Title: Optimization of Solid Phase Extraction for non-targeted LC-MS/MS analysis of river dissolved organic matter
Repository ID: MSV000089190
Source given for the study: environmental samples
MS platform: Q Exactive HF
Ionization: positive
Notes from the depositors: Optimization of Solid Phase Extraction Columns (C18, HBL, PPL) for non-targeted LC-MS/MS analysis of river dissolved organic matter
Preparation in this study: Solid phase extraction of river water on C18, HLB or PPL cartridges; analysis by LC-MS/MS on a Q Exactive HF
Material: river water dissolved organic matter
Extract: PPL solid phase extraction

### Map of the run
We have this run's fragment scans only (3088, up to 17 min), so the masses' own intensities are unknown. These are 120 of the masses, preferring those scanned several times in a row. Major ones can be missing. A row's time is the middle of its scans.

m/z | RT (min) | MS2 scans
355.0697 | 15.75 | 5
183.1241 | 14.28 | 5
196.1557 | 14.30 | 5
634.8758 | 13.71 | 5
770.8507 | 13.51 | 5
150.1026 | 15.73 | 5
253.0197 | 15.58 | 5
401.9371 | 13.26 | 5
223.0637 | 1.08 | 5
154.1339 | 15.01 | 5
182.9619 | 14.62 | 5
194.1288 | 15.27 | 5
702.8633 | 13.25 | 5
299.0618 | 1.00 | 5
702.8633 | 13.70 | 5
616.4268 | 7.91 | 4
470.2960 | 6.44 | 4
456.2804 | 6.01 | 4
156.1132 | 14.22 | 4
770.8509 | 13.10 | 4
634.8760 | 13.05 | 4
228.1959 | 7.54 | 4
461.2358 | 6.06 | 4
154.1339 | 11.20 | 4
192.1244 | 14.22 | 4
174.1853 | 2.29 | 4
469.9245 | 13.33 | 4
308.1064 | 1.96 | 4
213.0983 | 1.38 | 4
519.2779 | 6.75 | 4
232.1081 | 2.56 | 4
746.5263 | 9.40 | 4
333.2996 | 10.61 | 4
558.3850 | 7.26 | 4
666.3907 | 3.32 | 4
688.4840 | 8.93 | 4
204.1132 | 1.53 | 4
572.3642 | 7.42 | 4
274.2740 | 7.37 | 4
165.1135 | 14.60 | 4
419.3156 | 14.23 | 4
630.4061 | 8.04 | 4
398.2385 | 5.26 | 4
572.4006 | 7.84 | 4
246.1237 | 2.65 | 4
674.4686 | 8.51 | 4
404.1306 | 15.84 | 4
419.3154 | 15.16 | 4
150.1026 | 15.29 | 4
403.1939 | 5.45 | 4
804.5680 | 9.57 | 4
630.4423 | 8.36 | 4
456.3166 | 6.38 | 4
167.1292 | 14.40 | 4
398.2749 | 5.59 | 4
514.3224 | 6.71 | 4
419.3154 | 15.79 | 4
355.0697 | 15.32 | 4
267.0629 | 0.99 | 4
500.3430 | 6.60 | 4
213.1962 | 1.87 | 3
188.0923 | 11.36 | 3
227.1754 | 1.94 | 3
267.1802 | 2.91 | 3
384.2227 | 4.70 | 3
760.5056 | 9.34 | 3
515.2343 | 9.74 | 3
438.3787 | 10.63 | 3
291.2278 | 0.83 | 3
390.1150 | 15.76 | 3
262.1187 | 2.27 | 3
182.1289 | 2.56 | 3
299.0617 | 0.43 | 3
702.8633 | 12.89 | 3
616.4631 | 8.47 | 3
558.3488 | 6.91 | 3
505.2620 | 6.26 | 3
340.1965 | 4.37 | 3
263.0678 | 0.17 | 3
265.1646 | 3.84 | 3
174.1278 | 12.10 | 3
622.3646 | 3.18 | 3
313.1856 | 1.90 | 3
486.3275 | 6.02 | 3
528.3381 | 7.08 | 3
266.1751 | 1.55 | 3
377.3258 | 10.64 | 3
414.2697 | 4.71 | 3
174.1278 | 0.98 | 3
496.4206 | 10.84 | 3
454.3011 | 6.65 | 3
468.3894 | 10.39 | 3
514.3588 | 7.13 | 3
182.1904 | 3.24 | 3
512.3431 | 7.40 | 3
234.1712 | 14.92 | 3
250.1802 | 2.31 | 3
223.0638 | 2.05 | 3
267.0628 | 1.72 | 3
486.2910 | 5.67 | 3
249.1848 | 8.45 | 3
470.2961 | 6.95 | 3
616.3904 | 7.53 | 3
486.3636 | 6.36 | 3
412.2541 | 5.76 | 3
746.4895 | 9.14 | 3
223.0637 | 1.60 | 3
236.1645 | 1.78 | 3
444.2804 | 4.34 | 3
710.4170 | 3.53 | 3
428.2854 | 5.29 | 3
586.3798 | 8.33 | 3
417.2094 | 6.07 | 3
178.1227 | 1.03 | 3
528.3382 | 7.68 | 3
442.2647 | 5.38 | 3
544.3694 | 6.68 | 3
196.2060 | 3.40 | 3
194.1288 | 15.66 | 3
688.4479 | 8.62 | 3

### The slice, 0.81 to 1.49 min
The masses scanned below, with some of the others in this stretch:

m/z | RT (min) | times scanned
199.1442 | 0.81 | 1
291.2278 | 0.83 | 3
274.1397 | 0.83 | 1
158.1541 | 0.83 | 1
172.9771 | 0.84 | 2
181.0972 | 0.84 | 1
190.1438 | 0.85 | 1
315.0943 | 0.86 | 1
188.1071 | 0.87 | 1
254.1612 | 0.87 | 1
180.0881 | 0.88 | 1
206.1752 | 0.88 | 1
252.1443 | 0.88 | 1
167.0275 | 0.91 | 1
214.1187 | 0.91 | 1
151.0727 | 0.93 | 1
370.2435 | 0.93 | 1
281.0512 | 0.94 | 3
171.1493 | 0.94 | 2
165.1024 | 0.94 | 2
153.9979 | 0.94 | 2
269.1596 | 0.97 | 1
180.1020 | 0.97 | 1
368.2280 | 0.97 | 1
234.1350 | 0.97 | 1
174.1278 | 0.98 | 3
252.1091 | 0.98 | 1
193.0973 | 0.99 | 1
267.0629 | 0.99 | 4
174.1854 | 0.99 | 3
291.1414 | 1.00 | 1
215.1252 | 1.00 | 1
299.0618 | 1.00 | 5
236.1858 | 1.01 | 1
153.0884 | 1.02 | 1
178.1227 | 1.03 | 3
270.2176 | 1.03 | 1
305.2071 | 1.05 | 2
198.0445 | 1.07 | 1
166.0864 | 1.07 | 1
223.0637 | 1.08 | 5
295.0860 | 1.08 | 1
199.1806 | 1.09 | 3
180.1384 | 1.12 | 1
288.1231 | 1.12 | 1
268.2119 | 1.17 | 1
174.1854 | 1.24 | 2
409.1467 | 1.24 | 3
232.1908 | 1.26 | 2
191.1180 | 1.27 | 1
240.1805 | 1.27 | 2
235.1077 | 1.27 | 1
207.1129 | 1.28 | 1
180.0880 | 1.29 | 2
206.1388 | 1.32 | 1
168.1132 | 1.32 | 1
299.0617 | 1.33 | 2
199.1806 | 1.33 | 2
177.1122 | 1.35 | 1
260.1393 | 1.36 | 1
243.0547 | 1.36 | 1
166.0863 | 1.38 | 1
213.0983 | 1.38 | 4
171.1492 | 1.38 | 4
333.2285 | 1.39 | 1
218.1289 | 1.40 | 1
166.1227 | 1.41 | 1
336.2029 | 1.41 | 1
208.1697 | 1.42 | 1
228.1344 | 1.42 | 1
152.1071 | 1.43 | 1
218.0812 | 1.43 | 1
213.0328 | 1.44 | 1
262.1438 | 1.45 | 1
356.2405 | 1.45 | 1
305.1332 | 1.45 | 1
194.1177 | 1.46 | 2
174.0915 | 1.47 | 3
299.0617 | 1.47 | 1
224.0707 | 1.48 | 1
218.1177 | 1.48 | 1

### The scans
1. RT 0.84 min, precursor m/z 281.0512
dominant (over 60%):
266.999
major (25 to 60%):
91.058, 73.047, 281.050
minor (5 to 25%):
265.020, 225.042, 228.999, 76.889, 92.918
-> Reads as siloxane background ion.

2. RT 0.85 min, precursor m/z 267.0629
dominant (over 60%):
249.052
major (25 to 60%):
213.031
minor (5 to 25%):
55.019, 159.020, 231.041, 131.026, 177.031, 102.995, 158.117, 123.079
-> [M+H]+ of C9H15O7P; best candidate, uncertain: 3-[bis(2-carboxyethyl)phosphoryl]propanoic acid, O=C(O)CCP(=O)(CCC(=O)O)CCC(=O)O.
Structure candidates for C9H15O7P [M+H]+, most likely first: 3-[bis(2-carboxyethyl)phosphoryl]propanoic acid, O=C(O)CCP(=O)(CCC(=O)O)CCC(=O)O 54%; other 46%
Annotated peaks: 55.019 C3H3O+; 159.020 C6H8O3P+; 177.031 C6H10O4P+; 213.031 C9H10O4P+; 231.041 C9H12O5P+; 249.052 C9H14O6P+

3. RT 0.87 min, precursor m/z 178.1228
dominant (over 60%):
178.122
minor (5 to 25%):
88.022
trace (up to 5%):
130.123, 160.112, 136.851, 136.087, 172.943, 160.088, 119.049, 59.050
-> C11H16NO+; most likely C11H15NO as [M+H]+. No structure assigned.

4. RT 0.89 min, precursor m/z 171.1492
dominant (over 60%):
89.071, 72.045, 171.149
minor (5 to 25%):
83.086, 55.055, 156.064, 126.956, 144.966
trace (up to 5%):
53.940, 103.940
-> C9H19N2O+; most likely C9H18N2O as [M+H]+. No structure assigned.
Structure candidates for C9H18N2O [M+H]+, most likely first: 3-Cyclohexyl-1,1-dimethylurea, CN(C)C(=O)NC1CCCCC1 25%; other 75%
Annotated peaks: 55.055 C4H7+; 72.045 C3H6NO+; 83.086 C6H11+; 89.071 C3H9N2O+; 171.149 C9H19N2O+ precursor

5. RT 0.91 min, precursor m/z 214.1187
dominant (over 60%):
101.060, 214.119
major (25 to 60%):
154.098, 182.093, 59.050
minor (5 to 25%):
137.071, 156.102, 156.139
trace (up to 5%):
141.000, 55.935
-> Ion formula C9H16N3O3+; adduct and structure open.
Annotated peaks: 59.050 C3H7O+; 101.060 C5H9O2+; 137.071 C7H9N2O+; 154.098 C7H12N3O+; 182.093 C8H12N3O2+; 214.119 C9H16N3O3+ precursor

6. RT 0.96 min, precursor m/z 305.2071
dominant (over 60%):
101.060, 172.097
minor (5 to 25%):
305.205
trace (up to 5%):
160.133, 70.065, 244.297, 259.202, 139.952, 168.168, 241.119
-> Ion formula probably C14H29N2O5+.
Annotated peaks: 101.060 C5H9O2+; 160.133 C8H18NO2+; 172.097 C8H14NO3+; 305.205 C14H29N2O5+ precursor

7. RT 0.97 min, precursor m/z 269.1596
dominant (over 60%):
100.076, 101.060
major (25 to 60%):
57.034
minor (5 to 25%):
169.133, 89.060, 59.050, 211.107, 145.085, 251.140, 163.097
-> Fragments with one fitting formula: 100.076 C5H10NO+, 89.060 C4H9O2+, 59.050 C3H7O+. Formula: undetermined. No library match.

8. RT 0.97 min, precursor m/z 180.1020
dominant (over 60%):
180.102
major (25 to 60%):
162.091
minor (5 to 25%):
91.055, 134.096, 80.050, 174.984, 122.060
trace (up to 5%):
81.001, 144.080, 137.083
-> C10H14NO2+; most likely C10H13NO2 as [M+H]+. No structure assigned.
Annotated peaks: 80.050 C5H6N+; 91.055 C7H7+; 122.060 C7H8NO+; 134.096 C9H12N+; 162.091 C10H12NO+; 180.102 C10H14NO2+ precursor

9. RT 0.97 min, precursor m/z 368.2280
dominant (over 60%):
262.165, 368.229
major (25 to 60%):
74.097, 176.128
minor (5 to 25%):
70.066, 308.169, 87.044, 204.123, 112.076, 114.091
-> Fragments with one fitting formula: 114.091 C6H12NO+, 112.076 C6H10NO+, 87.044 C4H7O2+. Formula: undetermined. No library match.

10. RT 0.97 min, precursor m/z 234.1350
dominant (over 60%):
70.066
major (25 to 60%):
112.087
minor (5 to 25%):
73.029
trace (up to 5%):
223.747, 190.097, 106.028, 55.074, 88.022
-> Fragments with one fitting formula: 112.087 C5H10N3+, 73.029 C3H5O2+. Formula: undetermined. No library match.

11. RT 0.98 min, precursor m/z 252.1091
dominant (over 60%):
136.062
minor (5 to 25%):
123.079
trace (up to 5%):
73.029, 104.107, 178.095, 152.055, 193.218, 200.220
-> Likely 5'-deoxyadenosine, CC1OC(n2cnc3c(N)ncnc32)C(O)C1O (C10H13N5O3, [M+H]+).
Structure candidates for C10H13N5O3 [M+H]+, most likely first: 5'-deoxyadenosine, CC1OC(n2cnc3c(N)ncnc32)C(O)C1O 79%; other 21%
Annotated peaks: 136.062 C5H6N5+ protonated adenine

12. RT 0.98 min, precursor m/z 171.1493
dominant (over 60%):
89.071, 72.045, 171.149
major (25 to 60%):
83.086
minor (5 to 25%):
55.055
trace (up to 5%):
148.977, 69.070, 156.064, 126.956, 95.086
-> C9H19N2O+; most likely C9H18N2O as [M+H]+. No structure assigned.
Structure candidates for C9H18N2O [M+H]+, most likely first: 3-Cyclohexyl-1,1-dimethylurea, CN(C)C(=O)NC1CCCCC1 24%; other 76%
Annotated peaks: 55.055 C4H7+; 72.045 C3H6NO+; 83.086 C6H11+; 89.071 C3H9N2O+; 171.149 C9H19N2O+ precursor

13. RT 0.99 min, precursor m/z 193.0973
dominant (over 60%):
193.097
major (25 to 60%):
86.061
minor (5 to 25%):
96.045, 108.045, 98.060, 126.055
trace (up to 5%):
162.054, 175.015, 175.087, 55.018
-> Ion formula C10H13N2O2+; adduct and structure open.
Annotated peaks: 55.018 C3H3O+; 86.061 C4H8NO+; 96.045 C5H6NO+; 98.060 C5H8NO+; 108.045 C6H6NO+; 126.055 C6H8NO2+; 175.087 C10H11N2O+; 193.097 C10H13N2O2+ precursor

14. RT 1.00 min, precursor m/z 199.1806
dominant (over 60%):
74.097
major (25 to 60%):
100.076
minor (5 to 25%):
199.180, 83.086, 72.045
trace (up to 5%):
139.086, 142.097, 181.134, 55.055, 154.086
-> C11H23N2O+; most likely C11H22N2O as [M+H]+. No structure assigned. Likely class: Organic carbonic acids and derivatives.
Structure candidates for C11H22N2O [M+H]+, most likely first: 3-cyclohexyl-1,1-diethylurea, CCN(CC)C(=O)NC1CCCCC1 20%; other 80%
Annotated peaks: 72.045 C3H6NO+; 74.097 C4H12N+; 83.086 C6H11+; 100.076 C5H10NO+; 199.180 C11H23N2O+ precursor

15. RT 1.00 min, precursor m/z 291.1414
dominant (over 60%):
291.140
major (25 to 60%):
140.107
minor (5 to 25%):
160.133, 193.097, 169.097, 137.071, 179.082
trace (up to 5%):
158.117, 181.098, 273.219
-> Fragments with one fitting formula: 169.097 C8H13N2O2+, 160.133 C8H18NO2+, 140.107 C8H14NO+, 137.071 C7H9N2O+. Tentative formulas, best first: C9H19N6O5+ 0.25. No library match.

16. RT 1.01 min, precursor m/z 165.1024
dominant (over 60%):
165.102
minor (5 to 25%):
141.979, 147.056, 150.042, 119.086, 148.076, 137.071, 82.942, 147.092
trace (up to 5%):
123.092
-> Ion formula probably C9H13N2O+.

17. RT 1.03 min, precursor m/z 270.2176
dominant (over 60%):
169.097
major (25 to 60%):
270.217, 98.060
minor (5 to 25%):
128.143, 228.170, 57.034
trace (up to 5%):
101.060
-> Best structure, with high confidence: pramiracetam, CC(C)N(CCNC(=O)CN1CCCC1=O)C(C)C (C14H27N3O2, [M+H]+). Likely class: Carboxylic acids and derivatives.
Structure candidates for C14H27N3O2 [M+H]+, most likely first: pramiracetam, CC(C)N(CCNC(=O)CN1CCCC1=O)C(C)C 99%; other 1%
Annotated peaks: 57.034 C3H5O+; 98.060 C5H8NO+ (piece *CN1CCCC1=O); 101.060 C5H9O2+; 128.143 C8H18N+ (piece *CCN(C(C)C)C(C)C); 169.097 C8H13N2O2+ (piece *CCNC(=O)CN1CCCC1=O); 228.170 C11H22N3O2+; 270.217 C14H28N3O2+ precursor

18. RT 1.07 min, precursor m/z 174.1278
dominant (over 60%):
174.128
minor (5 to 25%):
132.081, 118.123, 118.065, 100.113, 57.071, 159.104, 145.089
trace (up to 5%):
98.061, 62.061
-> C12H16N+; most likely C12H15N as [M+H]+. No structure assigned.
Structure candidates for C12H15N [M+H]+, most likely first: 2,2,4-Trimethyl-1,2-dihydroquinoline, CC1=CC(C)(C)Nc2ccccc21 39%; CC1Cc2cccc3c2N1C(C)C3 4%; other 57%
Annotated peaks: 57.071 C4H9+; 118.065 C8H8N+; 132.081 C9H10N+; 145.089 C10H11N+•; 159.104 C11H13N+•; 174.128 C12H16N+ precursor

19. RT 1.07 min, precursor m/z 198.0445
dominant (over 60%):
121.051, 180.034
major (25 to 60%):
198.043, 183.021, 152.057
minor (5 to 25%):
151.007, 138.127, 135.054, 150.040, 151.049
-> C6H8N5OS+; most likely C6H7N5OS as [M+H]+. No structure assigned.
Structure candidates for C6H7N5OS [M+H]+, most likely first: 2-methylsulfinyl-7H-purin-6-amine, CS(=O)c1nc(N)c2[nH]cnc2n1 9%; C[S+]([O-])c1nc(N)nc2[nH]cnc12 (in silico) 3%; other 88%
Annotated peaks: 121.051 C5H5N4+; 150.040 C5H4N5O+; 151.007 C5H3N4S+; 152.057 C5H6N5O+; 180.034 C6H6N5S+; 183.021 C5H5N5OS+•; 198.043 C6H8N5OS+ precursor

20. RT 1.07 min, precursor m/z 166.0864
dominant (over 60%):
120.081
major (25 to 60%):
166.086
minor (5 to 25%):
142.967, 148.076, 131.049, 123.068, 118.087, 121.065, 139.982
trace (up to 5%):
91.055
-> C9H12NO2+; most likely C9H11NO2 as [M+H]+. No structure assigned.
Annotated peaks: 120.081 C8H10N+; 121.065 C8H9O+; 131.049 C9H7O+; 148.076 C9H10NO+; 166.086 C9H12NO2+ precursor

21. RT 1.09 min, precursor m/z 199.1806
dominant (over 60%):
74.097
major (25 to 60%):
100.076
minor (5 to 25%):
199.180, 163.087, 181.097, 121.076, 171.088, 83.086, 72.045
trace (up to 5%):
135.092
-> C11H23N2O+; most likely C11H22N2O as [M+H]+. No structure assigned.
Structure candidates for C11H22N2O [M+H]+, most likely first: 3-cyclohexyl-1,1-diethylurea, CCN(CC)C(=O)NC1CCCCC1 16%; 3-(cyclopentylmethyl)-1,1-diethylurea, CCN(CC)C(=O)NCC1CCCC1 5%; other 79%
Annotated peaks: 72.045 C3H6NO+; 74.097 C4H12N+; 83.086 C6H11+; 100.076 C5H10NO+; 199.180 C11H23N2O+ precursor

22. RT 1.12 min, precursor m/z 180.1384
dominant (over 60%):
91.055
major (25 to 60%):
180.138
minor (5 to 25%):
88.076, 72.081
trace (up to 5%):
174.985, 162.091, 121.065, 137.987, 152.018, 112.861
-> Ion formula C11H18NO+; adduct and structure open.
Annotated peaks: 72.081 C4H10N+; 88.076 C4H10NO+; 91.055 C7H7+; 180.138 C11H18NO+ precursor

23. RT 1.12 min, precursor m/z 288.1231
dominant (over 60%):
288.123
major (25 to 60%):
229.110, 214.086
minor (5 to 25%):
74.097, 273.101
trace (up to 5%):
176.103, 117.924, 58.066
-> Ion formula C16H18NO4+; adduct and structure open.
Annotated peaks: 58.066 C3H8N+; 74.097 C4H12N+; 214.086 C13H12NO2+; 229.110 C14H15NO2+•; 273.101 C15H15NO4+•; 288.123 C16H18NO4+ precursor

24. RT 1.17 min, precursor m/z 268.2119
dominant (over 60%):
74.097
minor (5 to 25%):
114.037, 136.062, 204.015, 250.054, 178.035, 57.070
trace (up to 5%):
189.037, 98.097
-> Fragments with one fitting formula: 74.097 C4H12N+, 57.070 C4H9+. Formula: undetermined. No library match.

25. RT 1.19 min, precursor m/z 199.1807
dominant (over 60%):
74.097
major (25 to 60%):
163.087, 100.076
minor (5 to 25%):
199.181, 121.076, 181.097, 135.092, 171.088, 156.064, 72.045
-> C11H23N2O+; most likely C11H22N2O as [M+H]+. No structure assigned. Likely class: Organic carbonic acids and derivatives.
Structure candidates for C11H22N2O [M+H]+, most likely first: 3-cyclohexyl-1,1-diethylurea, CCN(CC)C(=O)NC1CCCCC1 16%; 3-(cyclopentylmethyl)-1,1-diethylurea, CCN(CC)C(=O)NCC1CCCC1 5%; other 79%
Annotated peaks: 72.045 C3H6NO+; 74.097 C4H12N+; 100.076 C5H10NO+; 199.181 C11H23N2O+ precursor

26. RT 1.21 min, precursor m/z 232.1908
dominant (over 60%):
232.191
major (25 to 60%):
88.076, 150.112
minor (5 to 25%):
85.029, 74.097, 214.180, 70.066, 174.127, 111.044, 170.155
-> C12H26NO3+; most likely C12H25NO3 as [M+H]+. No structure assigned. Likely class: Organonitrogen compounds.
Structure candidates for C12H25NO3 [M+H]+, most likely first: 2-[cyclohexyl-[2-(2-hydroxyethoxy)ethyl]amino]ethanol, OCCOCCN(CCO)C1CCCCC1 48%; other 52%
Annotated peaks: 70.066 C4H8N+; 74.097 C4H12N+; 85.029 C4H5O2+; 88.076 C4H10NO+; 111.044 C6H7O2+; 150.112 C6H16NO3+; 170.155 C10H20NO+; 214.180 C12H24NO2+; 232.191 C12H26NO3+ precursor

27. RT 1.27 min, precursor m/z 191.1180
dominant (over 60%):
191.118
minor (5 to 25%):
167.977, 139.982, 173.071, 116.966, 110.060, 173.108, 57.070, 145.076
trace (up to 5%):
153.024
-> Ion formula probably C11H15N2O+. This ion alone may not settle the call.

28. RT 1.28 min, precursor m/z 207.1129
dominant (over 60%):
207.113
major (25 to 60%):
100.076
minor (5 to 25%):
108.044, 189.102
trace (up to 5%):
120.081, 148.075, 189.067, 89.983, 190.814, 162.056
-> C11H15N2O2+; most likely C11H14N2O2 as [M+H]+. No structure assigned.
Annotated peaks: 100.076 C5H10NO+; 108.044 C6H6NO+; 120.081 C8H10N+; 148.075 C9H10NO+; 162.056 C9H8NO2+; 189.102 C11H13N2O+; 207.113 C11H15N2O2+ precursor

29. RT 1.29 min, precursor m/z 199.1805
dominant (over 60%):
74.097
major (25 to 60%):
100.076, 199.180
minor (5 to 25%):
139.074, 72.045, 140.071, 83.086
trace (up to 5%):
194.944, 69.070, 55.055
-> C11H23N2O+; most likely C11H22N2O as [M+H]+. No structure assigned.
Structure candidates for C11H22N2O [M+H]+, most likely first: 3-cyclohexyl-1,1-diethylurea, CCN(CC)C(=O)NC1CCCCC1 20%; other 80%
Annotated peaks: 72.045 C3H6NO+; 74.097 C4H12N+; 83.086 C6H11+; 100.076 C5H10NO+; 199.180 C11H23N2O+ precursor

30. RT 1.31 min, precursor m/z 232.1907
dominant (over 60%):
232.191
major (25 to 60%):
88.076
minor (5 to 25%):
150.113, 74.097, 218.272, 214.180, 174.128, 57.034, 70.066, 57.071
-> C12H26NO3+; most likely C12H25NO3 as [M+H]+. No structure assigned.
Structure candidates for C12H25NO3 [M+H]+, most likely first: 2-[cyclohexyl-[2-(2-hydroxyethoxy)ethyl]amino]ethanol, OCCOCCN(CCO)C1CCCCC1 48%; other 52%
Annotated peaks: 57.034 C3H5O+; 57.071 C4H9+; 70.066 C4H8N+; 74.097 C4H12N+; 88.076 C4H10NO+; 150.113 C6H16NO3+; 214.180 C12H24NO2+; 232.191 C12H26NO3+ precursor

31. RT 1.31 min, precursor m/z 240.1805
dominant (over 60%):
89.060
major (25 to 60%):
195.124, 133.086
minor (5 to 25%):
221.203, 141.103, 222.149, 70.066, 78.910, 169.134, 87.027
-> Ion formula probably C10H26NO5+. The call may need more than this one scan.

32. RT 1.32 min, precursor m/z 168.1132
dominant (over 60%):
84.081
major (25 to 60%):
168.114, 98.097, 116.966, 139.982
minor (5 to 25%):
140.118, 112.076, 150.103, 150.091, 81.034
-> C8H14N3O+; most likely C8H13N3O as [M+H]+. No structure assigned.
Annotated peaks: 81.034 C5H5O+; 84.081 C5H10N+; 98.097 C6H12N+; 112.076 C6H10NO+; 140.118 C7H14N3+; 150.103 C8H12N3+; 168.114 C8H14N3O+ precursor

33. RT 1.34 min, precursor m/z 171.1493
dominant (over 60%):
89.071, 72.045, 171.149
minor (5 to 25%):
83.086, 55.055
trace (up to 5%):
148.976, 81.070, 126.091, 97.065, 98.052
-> C9H19N2O+; most likely C9H18N2O as [M+H]+. No structure assigned.
Structure candidates for C9H18N2O [M+H]+, most likely first: 3-Cyclohexyl-1,1-dimethylurea, CN(C)C(=O)NC1CCCCC1 24%; other 76%
Annotated peaks: 55.055 C4H7+; 72.045 C3H6NO+; 83.086 C6H11+; 89.071 C3H9N2O+; 171.149 C9H19N2O+ precursor

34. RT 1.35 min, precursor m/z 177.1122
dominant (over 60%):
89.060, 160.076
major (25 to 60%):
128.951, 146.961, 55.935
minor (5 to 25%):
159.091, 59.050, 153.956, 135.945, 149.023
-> Ion formula C8H17O4+; adduct and structure open. Some main peaks are unassigned, so the spectrum may be mixed.

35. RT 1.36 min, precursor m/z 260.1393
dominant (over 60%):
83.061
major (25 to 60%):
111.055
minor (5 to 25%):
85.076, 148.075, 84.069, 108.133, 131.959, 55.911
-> Ion formula probably C14H18N3O2+.
Annotated peaks: 83.061 C4H7N2+; 85.076 C4H9N2+; 111.055 C5H7N2O+; 148.075 C9H10NO+

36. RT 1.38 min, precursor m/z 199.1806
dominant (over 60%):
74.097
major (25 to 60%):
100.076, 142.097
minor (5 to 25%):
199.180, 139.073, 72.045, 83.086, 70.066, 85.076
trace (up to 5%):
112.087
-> C11H23N2O+; most likely C11H22N2O as [M+H]+. No structure assigned.
Structure candidates for C11H22N2O [M+H]+, most likely first: 3-cyclohexyl-1,1-diethylurea, CCN(CC)C(=O)NC1CCCCC1 20%; other 80%
Annotated peaks: 70.066 C4H8N+; 72.045 C3H6NO+; 74.097 C4H12N+; 83.086 C6H11+; 85.076 C4H9N2+; 100.076 C5H10NO+; 199.180 C11H23N2O+ precursor

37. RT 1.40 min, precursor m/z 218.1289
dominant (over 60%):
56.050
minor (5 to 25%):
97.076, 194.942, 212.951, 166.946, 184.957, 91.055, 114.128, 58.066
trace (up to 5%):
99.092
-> Best structure, with high confidence: Noramidopyrine, CNc1c(C)n(C)n(-c2ccccc2)c1=O (C12H15N3O, [M+H]+).
Structure candidates for C12H15N3O [M+H]+, most likely first: Noramidopyrine, CNc1c(C)n(C)n(-c2ccccc2)c1=O 90%; other 10%
Annotated peaks: 56.050 C3H6N+; 58.066 C3H8N+; 91.055 C7H7+; 97.076 C5H9N2+; 99.092 C5H11N2+

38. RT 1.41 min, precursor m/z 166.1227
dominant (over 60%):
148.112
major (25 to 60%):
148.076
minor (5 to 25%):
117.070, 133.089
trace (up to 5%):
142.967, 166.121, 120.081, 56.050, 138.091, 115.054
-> Ion formula C10H16NO+; adduct and structure open.
Annotated peaks: 117.070 C9H9+; 148.112 C10H14N+; 166.121 C10H16NO+ precursor

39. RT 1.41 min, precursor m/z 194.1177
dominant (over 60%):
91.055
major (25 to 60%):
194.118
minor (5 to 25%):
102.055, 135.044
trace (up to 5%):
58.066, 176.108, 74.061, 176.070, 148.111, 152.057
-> Ion formula C11H16NO2+; adduct and structure open.
Annotated peaks: 91.055 C7H7+; 102.055 C4H8NO2+; 135.044 C8H7O2+; 194.118 C11H16NO2+ precursor

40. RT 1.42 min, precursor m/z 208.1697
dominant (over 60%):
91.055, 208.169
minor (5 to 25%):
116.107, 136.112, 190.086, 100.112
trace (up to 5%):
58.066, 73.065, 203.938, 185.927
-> Ion formula C13H22NO+; adduct and structure open. Likely class: Benzene and substituted derivatives.
Structure candidates for C13H22NO [M]+, most likely first: C[N+](C)(CCCCO)Cc1ccccc1 (in silico) 14%; CCC(O)C[N+](C)(C)Cc1ccccc1 (in silico) 8%; other 78%
Annotated peaks: 58.066 C3H8N+; 91.055 C7H7+; 100.112 C6H14N+; 116.107 C6H14NO+; 136.112 C9H14N+; 208.169 C13H22NO+ precursor

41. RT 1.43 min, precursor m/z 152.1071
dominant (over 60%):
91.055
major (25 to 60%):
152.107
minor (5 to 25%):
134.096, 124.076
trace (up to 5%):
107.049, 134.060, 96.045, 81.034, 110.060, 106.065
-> Ion formula C9H14NO+; adduct and structure open.
Annotated peaks: 91.055 C7H7+; 107.049 C7H7O+; 124.076 C7H10NO+; 134.096 C9H12N+; 152.107 C9H14NO+ precursor

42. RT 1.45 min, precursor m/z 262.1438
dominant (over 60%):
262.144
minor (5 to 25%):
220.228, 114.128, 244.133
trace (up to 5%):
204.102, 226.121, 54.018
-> Ion formula probably C15H20NO3+.
Structure candidates for C15H19NO3 [M+H]+, most likely first: Sterostrein N, CC1(C)CC2C(O)(C1)C(=O)c1cnccc1C2(C)O 14%; COc1cnc2c(c1)COC21CCC(=O)C(C)(C)C1 4%; other 82%
Annotated peaks: 114.128 C7H16N+; 204.102 C12H14NO2+; 244.133 C15H18NO2+; 262.144 C15H20NO3+ precursor

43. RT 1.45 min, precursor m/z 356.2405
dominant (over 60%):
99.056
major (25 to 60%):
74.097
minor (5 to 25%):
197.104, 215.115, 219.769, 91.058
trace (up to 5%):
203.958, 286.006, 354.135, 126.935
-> Fragments with one fitting formula: 99.056 C4H7N2O+, 74.097 C4H12N+. Formula: undetermined. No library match.

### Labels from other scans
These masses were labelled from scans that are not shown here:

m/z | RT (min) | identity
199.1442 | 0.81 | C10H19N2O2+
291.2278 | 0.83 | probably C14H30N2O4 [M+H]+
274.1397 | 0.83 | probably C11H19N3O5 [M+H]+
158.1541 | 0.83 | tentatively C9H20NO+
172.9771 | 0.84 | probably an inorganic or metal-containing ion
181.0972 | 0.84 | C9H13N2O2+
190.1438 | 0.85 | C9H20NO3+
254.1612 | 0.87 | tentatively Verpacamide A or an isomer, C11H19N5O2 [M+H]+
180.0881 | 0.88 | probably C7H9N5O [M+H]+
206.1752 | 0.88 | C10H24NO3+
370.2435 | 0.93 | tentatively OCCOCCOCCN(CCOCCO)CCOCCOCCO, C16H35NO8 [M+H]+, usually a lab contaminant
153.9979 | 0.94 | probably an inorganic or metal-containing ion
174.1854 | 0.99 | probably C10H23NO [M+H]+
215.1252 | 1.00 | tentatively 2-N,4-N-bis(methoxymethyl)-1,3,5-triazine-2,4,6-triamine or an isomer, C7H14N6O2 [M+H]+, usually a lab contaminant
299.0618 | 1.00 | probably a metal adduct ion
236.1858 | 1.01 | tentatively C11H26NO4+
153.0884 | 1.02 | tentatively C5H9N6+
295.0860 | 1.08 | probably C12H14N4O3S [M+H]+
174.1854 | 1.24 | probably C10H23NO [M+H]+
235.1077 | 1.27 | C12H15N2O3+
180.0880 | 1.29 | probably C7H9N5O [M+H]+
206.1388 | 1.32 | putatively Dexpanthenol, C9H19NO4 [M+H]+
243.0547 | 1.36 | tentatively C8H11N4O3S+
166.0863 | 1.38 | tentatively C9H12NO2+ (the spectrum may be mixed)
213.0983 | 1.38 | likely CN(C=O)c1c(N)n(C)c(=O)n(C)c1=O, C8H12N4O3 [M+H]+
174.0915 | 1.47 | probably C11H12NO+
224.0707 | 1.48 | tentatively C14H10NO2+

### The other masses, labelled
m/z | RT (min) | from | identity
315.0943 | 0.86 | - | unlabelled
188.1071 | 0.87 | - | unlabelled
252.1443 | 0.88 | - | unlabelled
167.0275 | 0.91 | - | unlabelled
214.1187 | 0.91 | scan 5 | C9H16N3O3+
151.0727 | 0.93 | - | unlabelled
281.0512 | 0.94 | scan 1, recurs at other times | probably a siloxane background ion (perhaps background, or a peak's tail)
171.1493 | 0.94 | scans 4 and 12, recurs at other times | probably C9H18N2O [M+H]+ (perhaps background, or a peak's tail)
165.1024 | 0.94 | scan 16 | tentatively C9H13N2O+
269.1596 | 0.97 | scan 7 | unlabelled
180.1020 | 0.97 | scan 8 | probably C10H13NO2 [M+H]+
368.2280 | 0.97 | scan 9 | unlabelled
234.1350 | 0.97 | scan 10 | unlabelled
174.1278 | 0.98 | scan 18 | probably C12H15N [M+H]+
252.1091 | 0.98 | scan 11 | likely 5'-deoxyadenosine, C10H13N5O3 [M+H]+
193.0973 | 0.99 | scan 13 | C10H13N2O2+
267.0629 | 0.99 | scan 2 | tentatively 3-[bis(2-carboxyethyl)phosphoryl]propanoic acid, C9H15O7P [M+H]+
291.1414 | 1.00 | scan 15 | unlabelled
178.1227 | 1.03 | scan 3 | probably C11H15NO [M+H]+
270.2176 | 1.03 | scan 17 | pramiracetam, C14H27N3O2 [M+H]+
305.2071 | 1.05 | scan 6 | tentatively C14H29N2O5+
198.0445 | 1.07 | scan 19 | probably C6H7N5OS [M+H]+
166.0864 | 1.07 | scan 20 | probably C9H11NO2 [M+H]+
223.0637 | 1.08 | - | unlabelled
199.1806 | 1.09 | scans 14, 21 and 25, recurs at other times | probably C11H22N2O [M+H]+ (perhaps background, or a peak's tail)
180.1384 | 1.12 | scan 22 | C11H18NO+
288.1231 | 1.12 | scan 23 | C16H18NO4+
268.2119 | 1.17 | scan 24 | unlabelled
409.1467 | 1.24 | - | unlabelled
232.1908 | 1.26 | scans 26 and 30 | probably C12H25NO3 [M+H]+
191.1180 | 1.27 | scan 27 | tentatively C11H15N2O+
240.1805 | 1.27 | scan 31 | tentatively C10H26NO5+
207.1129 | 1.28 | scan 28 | probably C11H14N2O2 [M+H]+
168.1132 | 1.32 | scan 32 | probably C8H13N3O [M+H]+
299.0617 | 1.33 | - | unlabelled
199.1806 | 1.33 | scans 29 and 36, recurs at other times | probably C11H22N2O [M+H]+ (perhaps background, or a peak's tail)
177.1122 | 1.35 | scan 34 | probably C8H17O4+ (the spectrum may be mixed)
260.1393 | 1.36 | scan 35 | tentatively C14H18N3O2+
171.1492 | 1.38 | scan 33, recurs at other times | probably C9H18N2O [M+H]+ (perhaps background, or a peak's tail)
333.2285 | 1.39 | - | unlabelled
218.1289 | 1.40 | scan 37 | Noramidopyrine, C12H15N3O [M+H]+
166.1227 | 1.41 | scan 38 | C10H16NO+
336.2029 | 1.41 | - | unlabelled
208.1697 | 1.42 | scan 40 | C13H22NO+
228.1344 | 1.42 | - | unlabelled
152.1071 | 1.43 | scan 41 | C9H14NO+
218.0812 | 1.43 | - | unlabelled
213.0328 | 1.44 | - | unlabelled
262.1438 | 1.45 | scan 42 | tentatively C15H20NO3+
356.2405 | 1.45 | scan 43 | unlabelled
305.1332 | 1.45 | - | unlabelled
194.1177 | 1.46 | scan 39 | C11H16NO2+
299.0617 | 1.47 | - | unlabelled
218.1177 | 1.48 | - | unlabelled